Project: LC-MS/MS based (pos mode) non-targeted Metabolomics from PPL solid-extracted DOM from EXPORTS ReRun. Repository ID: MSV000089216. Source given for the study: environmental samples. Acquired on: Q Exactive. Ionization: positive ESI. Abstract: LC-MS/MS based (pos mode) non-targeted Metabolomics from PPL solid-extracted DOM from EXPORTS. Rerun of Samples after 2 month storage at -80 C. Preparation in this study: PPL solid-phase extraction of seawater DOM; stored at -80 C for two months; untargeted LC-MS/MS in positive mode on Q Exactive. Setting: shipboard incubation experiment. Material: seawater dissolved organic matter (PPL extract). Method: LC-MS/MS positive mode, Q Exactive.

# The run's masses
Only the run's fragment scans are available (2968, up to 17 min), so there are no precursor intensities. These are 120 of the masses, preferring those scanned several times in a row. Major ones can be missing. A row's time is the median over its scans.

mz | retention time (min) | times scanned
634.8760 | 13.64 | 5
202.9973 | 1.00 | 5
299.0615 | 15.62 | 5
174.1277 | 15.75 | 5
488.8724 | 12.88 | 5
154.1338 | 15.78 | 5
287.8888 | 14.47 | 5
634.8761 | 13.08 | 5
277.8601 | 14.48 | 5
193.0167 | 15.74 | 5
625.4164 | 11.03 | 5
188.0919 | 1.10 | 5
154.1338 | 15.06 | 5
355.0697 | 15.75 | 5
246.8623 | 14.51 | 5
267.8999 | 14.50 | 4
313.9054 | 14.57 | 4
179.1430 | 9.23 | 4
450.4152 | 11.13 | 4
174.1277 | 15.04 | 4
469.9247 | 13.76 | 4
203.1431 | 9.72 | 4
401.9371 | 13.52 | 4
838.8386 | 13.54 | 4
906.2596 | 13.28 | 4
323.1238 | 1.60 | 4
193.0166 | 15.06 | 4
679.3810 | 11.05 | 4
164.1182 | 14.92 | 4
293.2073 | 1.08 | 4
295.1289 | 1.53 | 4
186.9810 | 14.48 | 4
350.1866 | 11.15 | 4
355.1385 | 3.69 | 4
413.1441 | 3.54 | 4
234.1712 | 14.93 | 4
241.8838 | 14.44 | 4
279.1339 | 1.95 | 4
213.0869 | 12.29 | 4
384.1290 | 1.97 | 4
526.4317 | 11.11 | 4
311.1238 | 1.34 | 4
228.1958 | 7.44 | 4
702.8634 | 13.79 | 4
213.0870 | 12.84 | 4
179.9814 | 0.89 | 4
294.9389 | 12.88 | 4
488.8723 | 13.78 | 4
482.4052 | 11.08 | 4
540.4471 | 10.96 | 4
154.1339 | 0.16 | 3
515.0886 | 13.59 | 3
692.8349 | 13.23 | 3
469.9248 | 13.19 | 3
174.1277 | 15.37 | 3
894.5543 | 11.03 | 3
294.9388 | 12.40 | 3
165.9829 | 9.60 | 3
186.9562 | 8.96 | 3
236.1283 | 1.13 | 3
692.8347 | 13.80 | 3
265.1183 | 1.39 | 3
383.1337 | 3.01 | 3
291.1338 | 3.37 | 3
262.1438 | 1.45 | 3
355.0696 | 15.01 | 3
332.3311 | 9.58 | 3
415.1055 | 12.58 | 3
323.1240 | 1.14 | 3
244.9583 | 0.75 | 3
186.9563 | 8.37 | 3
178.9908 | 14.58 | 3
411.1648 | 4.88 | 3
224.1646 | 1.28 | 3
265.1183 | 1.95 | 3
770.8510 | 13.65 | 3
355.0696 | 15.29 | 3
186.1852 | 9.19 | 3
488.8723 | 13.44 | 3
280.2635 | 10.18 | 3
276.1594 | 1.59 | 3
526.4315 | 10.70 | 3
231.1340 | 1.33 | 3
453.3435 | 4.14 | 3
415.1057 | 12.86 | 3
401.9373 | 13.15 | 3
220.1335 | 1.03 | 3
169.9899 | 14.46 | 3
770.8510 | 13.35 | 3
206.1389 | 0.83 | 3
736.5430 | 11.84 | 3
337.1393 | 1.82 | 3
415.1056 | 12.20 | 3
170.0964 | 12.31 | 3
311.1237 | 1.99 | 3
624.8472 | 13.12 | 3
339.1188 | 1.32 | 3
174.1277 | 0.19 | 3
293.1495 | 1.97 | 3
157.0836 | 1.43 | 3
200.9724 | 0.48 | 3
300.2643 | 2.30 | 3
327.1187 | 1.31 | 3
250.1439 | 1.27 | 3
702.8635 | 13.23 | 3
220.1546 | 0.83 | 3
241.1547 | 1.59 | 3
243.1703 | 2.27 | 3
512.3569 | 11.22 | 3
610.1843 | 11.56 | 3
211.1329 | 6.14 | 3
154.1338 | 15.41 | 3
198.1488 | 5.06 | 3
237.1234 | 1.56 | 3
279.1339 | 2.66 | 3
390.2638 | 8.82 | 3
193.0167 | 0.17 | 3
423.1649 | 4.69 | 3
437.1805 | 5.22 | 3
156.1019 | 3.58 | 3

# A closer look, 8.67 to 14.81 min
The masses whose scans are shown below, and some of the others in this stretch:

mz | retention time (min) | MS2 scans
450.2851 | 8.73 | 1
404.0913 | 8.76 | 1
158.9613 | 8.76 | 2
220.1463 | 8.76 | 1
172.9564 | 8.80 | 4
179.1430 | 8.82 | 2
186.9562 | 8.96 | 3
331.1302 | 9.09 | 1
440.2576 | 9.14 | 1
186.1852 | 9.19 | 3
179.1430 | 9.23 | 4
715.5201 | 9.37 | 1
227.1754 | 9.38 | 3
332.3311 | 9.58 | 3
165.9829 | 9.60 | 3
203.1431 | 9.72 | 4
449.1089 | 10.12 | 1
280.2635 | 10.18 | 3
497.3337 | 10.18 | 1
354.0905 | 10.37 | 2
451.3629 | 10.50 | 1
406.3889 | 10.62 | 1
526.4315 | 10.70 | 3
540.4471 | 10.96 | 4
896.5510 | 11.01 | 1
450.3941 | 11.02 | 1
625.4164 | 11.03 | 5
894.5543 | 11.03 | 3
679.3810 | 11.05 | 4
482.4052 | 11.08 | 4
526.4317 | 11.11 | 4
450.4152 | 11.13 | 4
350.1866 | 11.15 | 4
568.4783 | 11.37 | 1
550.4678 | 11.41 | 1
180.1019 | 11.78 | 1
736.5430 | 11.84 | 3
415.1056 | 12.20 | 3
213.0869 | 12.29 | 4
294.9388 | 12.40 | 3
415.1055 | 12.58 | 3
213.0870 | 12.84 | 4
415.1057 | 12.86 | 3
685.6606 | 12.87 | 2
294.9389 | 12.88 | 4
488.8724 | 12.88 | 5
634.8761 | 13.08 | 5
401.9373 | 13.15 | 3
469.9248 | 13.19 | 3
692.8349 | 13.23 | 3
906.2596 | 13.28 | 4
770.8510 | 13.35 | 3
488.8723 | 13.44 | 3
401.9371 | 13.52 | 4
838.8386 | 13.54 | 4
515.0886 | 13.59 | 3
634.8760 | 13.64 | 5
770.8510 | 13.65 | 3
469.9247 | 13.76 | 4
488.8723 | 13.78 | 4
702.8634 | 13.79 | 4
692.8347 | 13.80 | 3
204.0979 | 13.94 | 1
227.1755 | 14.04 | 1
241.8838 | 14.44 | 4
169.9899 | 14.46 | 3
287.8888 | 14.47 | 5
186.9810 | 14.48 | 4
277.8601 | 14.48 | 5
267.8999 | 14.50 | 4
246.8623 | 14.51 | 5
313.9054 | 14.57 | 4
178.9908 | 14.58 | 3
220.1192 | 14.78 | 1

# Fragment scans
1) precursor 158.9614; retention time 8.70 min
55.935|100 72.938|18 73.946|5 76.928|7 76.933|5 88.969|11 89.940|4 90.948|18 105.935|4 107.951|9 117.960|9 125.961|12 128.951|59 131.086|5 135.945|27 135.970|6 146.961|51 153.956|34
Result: Reads as salt cluster ion. (p = 0.80)

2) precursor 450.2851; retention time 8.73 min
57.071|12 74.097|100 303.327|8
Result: Tentative composition C25H40NO6+. A better scan would help confirm this. (p = 0.70).
Peak formulas, by exact mass:
- 57.071 C4H9+
- 74.097 C4H12N+

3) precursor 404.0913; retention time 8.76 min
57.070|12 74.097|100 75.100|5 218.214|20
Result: Low-mass fragments fit 74.097 C4H12N+, 57.070 C4H9+. Formula candidates: C18H18N3O6S+, score 0.45.

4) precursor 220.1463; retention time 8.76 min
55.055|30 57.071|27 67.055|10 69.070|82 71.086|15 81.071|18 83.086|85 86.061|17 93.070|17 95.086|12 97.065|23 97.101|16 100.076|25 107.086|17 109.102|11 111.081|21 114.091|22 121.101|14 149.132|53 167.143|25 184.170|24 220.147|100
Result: Precursor loses HCl to 184.170. Low-mass fragments fit 167.143 C11H19O+, 149.132 C11H17+, 121.101 C9H13+, 114.091 C6H12NO+, 111.081 C7H11O+, 109.102 C8H13+, 107.086 C8H11+, 100.076 C5H10NO+, 97.101 C7H13+, 97.065 C6H9O+, 95.086 C7H11+, 93.070 C7H9+, 86.061 C4H8NO+, 83.086 C6H11+, 81.071 C6H9+, 71.086 C5H11+, 69.070 C5H9+, 67.055 C5H7+.

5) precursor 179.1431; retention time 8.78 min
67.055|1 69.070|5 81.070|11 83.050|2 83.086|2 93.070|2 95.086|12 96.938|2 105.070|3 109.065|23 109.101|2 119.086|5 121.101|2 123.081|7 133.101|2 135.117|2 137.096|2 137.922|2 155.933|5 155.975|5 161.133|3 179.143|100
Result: Likely formula C12H18O ([M+H]+, ion C12H19O+). (p = 0.84).
Peak formulas, by exact mass:
- 67.055 C5H7+
- 69.070 C5H9+
- 81.070 C6H9+
- 83.050 C5H7O+
- 83.086 C6H11+
- 93.070 C7H9+
- 95.086 C7H11+
- 105.070 C8H9+
- 109.065 C7H9O+
- 109.101 C8H13+
- 119.086 C9H11+
- 121.101 C9H13+
- 123.081 C8H11O+
- 133.101 C10H13+
- 135.117 C10H15+
- 137.096 C9H13O+
- 161.133 C12H17+
- 179.143 C12H19O+ (precursor)

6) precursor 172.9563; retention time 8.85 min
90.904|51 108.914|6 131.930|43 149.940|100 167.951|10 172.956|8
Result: Reads as inorganic or metal-containing ion. (p = 0.80)

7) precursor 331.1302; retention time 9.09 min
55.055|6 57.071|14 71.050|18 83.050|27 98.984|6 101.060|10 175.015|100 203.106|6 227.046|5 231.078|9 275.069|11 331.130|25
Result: Precursor loses C4H8 to 275.069. Formula candidates: C15H24O6P+, score 0.64; C20H20NaO3+, score 0.10. The first would be C15H23O6P as [M+H]+. If C15H24O6P+: fragments: 275.069 C11H16O6P+, 231.078 C10H16O4P+, 175.015 C6H8O4P+, 101.060 C5H9O2+, 98.984 H4O4P+, 83.050 C5H7O+, 71.050 C4H7O+, 57.071 C4H9+, 55.055 C4H7+.

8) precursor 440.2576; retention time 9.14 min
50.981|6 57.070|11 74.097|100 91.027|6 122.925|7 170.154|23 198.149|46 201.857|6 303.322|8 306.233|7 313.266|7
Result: Low-mass fragments fit 74.097 C4H12N+, 57.070 C4H9+. Formula candidates: C22H38N3O4S+, score 0.16.

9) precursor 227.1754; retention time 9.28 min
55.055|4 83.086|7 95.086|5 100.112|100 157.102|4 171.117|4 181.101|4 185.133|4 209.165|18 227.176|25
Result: Likely formula C12H22N2O2 ([M+H]+, ion C12H23N2O2+). (p = 0.78).
Peak formulas, by exact mass:
- 55.055 C4H7+
- 83.086 C6H11+
- 95.086 C7H11+
- 100.112 C6H14N+
- 209.165 C12H21N2O+
- 227.176 C12H23N2O2+ (precursor)

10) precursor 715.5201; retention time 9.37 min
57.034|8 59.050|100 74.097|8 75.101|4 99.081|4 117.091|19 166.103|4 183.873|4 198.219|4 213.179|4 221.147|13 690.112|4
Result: [M+H]+ of C36H74O13; best candidate, uncertain: PPG (12), CC(O)COC(C)COC(C)COC(C)COC(C)COC(C)COC(C)COC(C)COC(C)COC(C)COC(C)COC(C)CO. (p = 0.57). Likely class: Organooxygen compounds. A better scan would help confirm this.
Possible structures for C36H74O13 [M+H]+ (probability):
- 0.57 PPG (12), CC(O)COC(C)COC(C)COC(C)COC(C)COC(C)COC(C)COC(C)COC(C)COC(C)COC(C)COC(C)CO
- 0.43 none of these
Peak formulas, by exact mass:
- 57.034 C3H5O+
- 59.050 C3H7O+
- 99.081 C6H11O+
- 117.091 C6H13O2+

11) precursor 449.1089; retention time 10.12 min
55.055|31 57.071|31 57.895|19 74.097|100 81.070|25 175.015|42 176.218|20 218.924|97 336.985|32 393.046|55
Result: Precursor loses C4H8 to 393.046. Low-mass fragments fit 81.070 C6H9+, 55.055 C4H7+.

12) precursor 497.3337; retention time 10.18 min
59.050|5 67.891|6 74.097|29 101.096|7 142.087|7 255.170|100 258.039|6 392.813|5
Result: Low-mass fragments fit 142.087 C7H12NO2+, 101.096 C6H13O+, 74.097 C4H12N+. Formula candidates: C25H45N4O6+, score 0.10.

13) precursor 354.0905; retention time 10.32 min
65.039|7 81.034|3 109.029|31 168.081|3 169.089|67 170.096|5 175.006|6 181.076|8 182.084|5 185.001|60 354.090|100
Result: [M+H]+ of C18H15N3O3S; a weak lead is 3-[(4-anilinophenyl)diazenyl]benzene-1-sulfonic acid, O=S(=O)(O)c1cccc(N=Nc2ccc(Nc3ccccc3)cc2)c1 or something close to it. (p = 0.51).
Possible structures for C18H15N3O3S [M+H]+ (probability):
- 0.34 3-[(4-anilinophenyl)diazenyl]benzene-1-sulfonic acid, O=S(=O)(O)c1cccc(N=Nc2ccc(Nc3ccccc3)cc2)c1
- 0.34 4-[(4-anilinophenyl)diazenyl]benzenesulfonic acid, O=S(=O)(O)c1ccc(N=Nc2ccc(Nc3ccccc3)cc2)cc1
- 0.32 none of these
Peak formulas, by exact mass:
- 65.039 C5H5+
- 81.034 C5H5O+
- 109.029 C6H5O2+
- 169.089 C12H11N+•
- 170.096 C12H12N+
- 181.076 C12H9N2+
- 185.001 C6H5N2O3S+
- 354.090 C18H16N3O3S+ (precursor)

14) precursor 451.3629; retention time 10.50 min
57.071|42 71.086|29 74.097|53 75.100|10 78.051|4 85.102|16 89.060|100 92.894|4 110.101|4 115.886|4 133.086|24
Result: [M+H]+ of C24H50O7; a weak lead is Hexaethylene glycol monododecyl ether, CCCCCCCCCCCCOCCOCCOCCOCCOCCOCCO or something close to it. (p = 0.53).
Peak formulas, by exact mass:
- 57.071 C4H9+
- 71.086 C5H11+
- 85.102 C6H13+

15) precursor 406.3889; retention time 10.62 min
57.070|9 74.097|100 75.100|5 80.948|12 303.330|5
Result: Low-mass fragments fit 74.097 C4H12N+, 57.070 C4H9+.

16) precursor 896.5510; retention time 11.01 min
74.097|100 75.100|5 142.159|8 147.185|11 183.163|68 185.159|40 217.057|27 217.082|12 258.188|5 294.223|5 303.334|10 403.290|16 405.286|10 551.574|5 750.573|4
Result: Low-mass fragments fit 142.159 C9H20N+, 74.097 C4H12N+.

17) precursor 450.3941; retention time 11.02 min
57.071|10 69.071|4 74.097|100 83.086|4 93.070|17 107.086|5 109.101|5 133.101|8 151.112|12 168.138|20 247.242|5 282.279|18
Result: Tentative composition C28H52NO3+. (p = 0.84).
Peak formulas, by exact mass:
- 57.071 C4H9+
- 69.071 C5H9+
- 74.097 C4H12N+
- 83.086 C6H11+
- 93.070 C7H9+
- 107.086 C8H11+
- 109.101 C8H13+
- 133.101 C10H13+
- 151.112 C10H15O+
- 168.138 C10H18NO+
- 247.242 C18H31+

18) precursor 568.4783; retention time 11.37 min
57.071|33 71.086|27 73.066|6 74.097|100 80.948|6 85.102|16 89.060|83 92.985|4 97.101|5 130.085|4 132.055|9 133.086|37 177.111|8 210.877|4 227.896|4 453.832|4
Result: Ion formula C30H66NO8+; adduct and structure open. (p = 0.96). Likely class: Organooxygen compounds.
Peak formulas, by exact mass:
- 57.071 C4H9+
- 71.086 C5H11+
- 73.066 C4H9O+
- 85.102 C6H13+
- 97.101 C7H13+

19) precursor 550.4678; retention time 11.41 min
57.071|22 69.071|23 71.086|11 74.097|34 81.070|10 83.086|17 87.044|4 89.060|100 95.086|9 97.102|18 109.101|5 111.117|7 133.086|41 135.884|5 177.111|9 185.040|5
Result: Ion formula C30H64NO7+; adduct and structure open. (p = 0.95).
Peak formulas, by exact mass:
- 57.071 C4H9+
- 69.071 C5H9+
- 71.086 C5H11+
- 81.070 C6H9+
- 83.086 C6H11+
- 87.044 C4H7O2+
- 95.086 C7H11+
- 97.102 C7H13+
- 109.101 C8H13+
- 111.117 C8H15+

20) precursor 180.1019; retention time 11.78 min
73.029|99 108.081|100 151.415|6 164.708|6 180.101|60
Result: Ion formula C10H14NO2+; adduct and structure open. (p = 1.00).
Possible structures for C10H13NO2 [M+H]+ (probability):
- 0.07 3-hydroxy-N-(4-methylphenyl)propanamide, Cc1ccc(NC(=O)CCO)cc1
- 0.03 5-(3-hydroxypropionyl)-2,3-dihydro-1H-pyrrolizine, O=C(CCO)c1ccc2n1CCC2
- 0.90 none of these
Peak formulas, by exact mass:
- 73.029 C3H5O2+
- 108.081 C7H10N+
- 180.101 C10H14NO2+ (precursor)

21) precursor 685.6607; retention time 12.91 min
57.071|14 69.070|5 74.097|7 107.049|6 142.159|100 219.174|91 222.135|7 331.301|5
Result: Formula candidates: C45H85N2O2+, score 0.89. The first would be C45H84N2O2 as [M+H]+. If C45H85N2O2+: assigned ions: 331.301 C23H39O+, 219.174 C15H23O+, 142.159 C9H20N+, 107.049 C7H7O+, 74.097 C4H12N+, 69.070 C5H9+, 57.071 C4H9+.

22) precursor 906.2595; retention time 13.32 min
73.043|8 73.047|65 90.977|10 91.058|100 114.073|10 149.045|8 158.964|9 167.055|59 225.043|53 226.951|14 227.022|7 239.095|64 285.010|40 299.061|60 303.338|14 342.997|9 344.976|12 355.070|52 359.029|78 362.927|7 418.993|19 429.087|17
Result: Reads as siloxane background ion. (p = 0.95)

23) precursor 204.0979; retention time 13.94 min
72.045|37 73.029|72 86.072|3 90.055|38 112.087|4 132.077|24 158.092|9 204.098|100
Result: Tentative composition C7H14N3O4+. (p = 0.82).
Peak formulas, by exact mass:
- 72.045 C3H6NO+
- 73.029 C3H5O2+
- 86.072 C3H8N3+
- 90.055 C3H8NO2+
- 112.087 C5H10N3+
- 132.077 C4H10N3O2+
- 158.092 C6H12N3O2+
- 204.098 C7H14N3O4+ (precursor)

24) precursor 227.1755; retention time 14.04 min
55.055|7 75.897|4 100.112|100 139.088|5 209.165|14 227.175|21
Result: Likely formula C12H22N2O2 ([M+H]+, ion C12H23N2O2+). (p = 0.83).
Possible structures for C12H22N2O2 [M+H]+ (probability):
- 0.37 1,8-diazacyclotetradecane-2,7-dione, O=C1CCCCC(=O)NCCCCCCN1
- 0.63 none of these
Peak formulas, by exact mass:
- 55.055 C4H7+
- 100.112 C6H14N+
- 139.088 C7H11N2O+
- 209.165 C12H21N2O+
- 227.175 C12H23N2O2+ (precursor)

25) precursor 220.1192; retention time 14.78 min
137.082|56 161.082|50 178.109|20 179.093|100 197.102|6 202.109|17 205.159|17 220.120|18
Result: Tentative composition C10H14N5O+. (p = 0.64).
Peak formulas, by exact mass:
- 137.082 C6H9N4+
- 161.082 C8H9N4+
- 178.109 C8H12N5+
- 179.093 C8H11N4O+
- 202.109 C10H12N5+
- 220.120 C10H14N5O+ (precursor)

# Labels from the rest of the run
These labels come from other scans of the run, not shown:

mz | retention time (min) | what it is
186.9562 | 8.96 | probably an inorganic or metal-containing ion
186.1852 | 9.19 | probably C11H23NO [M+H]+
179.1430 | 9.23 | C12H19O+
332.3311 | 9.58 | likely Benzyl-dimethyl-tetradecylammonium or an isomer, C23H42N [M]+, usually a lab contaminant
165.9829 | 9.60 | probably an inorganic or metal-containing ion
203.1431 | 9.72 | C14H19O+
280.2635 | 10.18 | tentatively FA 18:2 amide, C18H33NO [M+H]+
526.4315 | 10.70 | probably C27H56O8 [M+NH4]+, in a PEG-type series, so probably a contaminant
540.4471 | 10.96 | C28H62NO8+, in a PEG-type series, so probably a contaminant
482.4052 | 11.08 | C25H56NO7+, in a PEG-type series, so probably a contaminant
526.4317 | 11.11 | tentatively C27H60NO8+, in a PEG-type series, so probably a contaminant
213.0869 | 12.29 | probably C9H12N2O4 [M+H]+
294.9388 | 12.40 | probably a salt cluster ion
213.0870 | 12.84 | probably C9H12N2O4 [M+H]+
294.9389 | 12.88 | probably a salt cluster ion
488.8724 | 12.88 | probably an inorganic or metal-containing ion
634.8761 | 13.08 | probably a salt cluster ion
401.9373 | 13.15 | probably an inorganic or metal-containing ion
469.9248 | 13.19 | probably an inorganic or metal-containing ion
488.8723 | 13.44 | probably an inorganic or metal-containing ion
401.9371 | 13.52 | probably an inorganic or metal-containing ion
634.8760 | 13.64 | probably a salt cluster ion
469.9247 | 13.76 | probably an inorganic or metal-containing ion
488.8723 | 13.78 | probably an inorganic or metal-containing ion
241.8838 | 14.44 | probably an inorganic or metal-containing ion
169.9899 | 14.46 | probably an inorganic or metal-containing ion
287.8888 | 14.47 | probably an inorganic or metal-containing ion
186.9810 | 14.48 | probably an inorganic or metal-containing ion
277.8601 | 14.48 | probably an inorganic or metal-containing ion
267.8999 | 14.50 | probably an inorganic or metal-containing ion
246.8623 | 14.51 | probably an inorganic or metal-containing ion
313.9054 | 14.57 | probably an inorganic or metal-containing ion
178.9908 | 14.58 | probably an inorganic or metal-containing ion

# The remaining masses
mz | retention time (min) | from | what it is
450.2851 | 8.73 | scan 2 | tentatively C25H40NO6+
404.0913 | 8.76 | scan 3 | unlabelled
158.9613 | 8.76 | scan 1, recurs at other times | probably a salt cluster ion (perhaps background, or a peak's tail)
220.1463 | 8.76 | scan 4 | unlabelled
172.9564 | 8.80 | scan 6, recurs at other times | probably an inorganic or metal-containing ion (perhaps background, or a peak's tail)
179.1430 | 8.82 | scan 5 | probably C12H18O [M+H]+
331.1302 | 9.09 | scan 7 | unlabelled
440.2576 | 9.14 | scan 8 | unlabelled
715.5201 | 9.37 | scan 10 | tentatively PPG (12), C36H74O13 [M+H]+, usually a lab contaminant
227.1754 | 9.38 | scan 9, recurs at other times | probably C12H22N2O2 [M+H]+ (perhaps background, or a peak's tail)
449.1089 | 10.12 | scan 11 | unlabelled
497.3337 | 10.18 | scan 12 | unlabelled
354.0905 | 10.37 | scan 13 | tentatively 3-[(4-anilinophenyl)diazenyl]benzene-1-sulfonic acid or an isomer, C18H15N3O3S [M+H]+, usually a lab contaminant
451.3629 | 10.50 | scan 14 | tentatively Hexaethylene glycol monododecyl ether or an isomer, C24H50O7 [M+H]+, usually a lab contaminant
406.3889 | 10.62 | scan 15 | unlabelled
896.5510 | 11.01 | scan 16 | unlabelled
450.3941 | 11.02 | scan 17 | tentatively C28H52NO3+
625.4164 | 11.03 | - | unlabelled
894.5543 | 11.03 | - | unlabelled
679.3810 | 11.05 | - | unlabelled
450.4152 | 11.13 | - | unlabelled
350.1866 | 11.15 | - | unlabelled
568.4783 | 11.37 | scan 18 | C30H66NO8+
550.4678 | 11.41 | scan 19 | C30H64NO7+
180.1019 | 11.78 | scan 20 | C10H14NO2+
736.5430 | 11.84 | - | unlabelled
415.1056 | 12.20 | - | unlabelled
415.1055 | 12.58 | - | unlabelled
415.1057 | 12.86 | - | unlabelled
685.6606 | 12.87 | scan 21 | unlabelled
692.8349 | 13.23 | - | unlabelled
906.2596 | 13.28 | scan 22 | probably a siloxane background ion
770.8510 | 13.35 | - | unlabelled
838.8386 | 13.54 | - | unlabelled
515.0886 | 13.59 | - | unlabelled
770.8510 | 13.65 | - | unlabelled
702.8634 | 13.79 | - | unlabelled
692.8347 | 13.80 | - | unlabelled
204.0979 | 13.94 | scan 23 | tentatively C7H14N3O4+
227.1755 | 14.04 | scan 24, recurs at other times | probably C12H22N2O2 [M+H]+ (perhaps background, or a peak's tail)
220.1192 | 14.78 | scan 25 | tentatively C10H14N5O+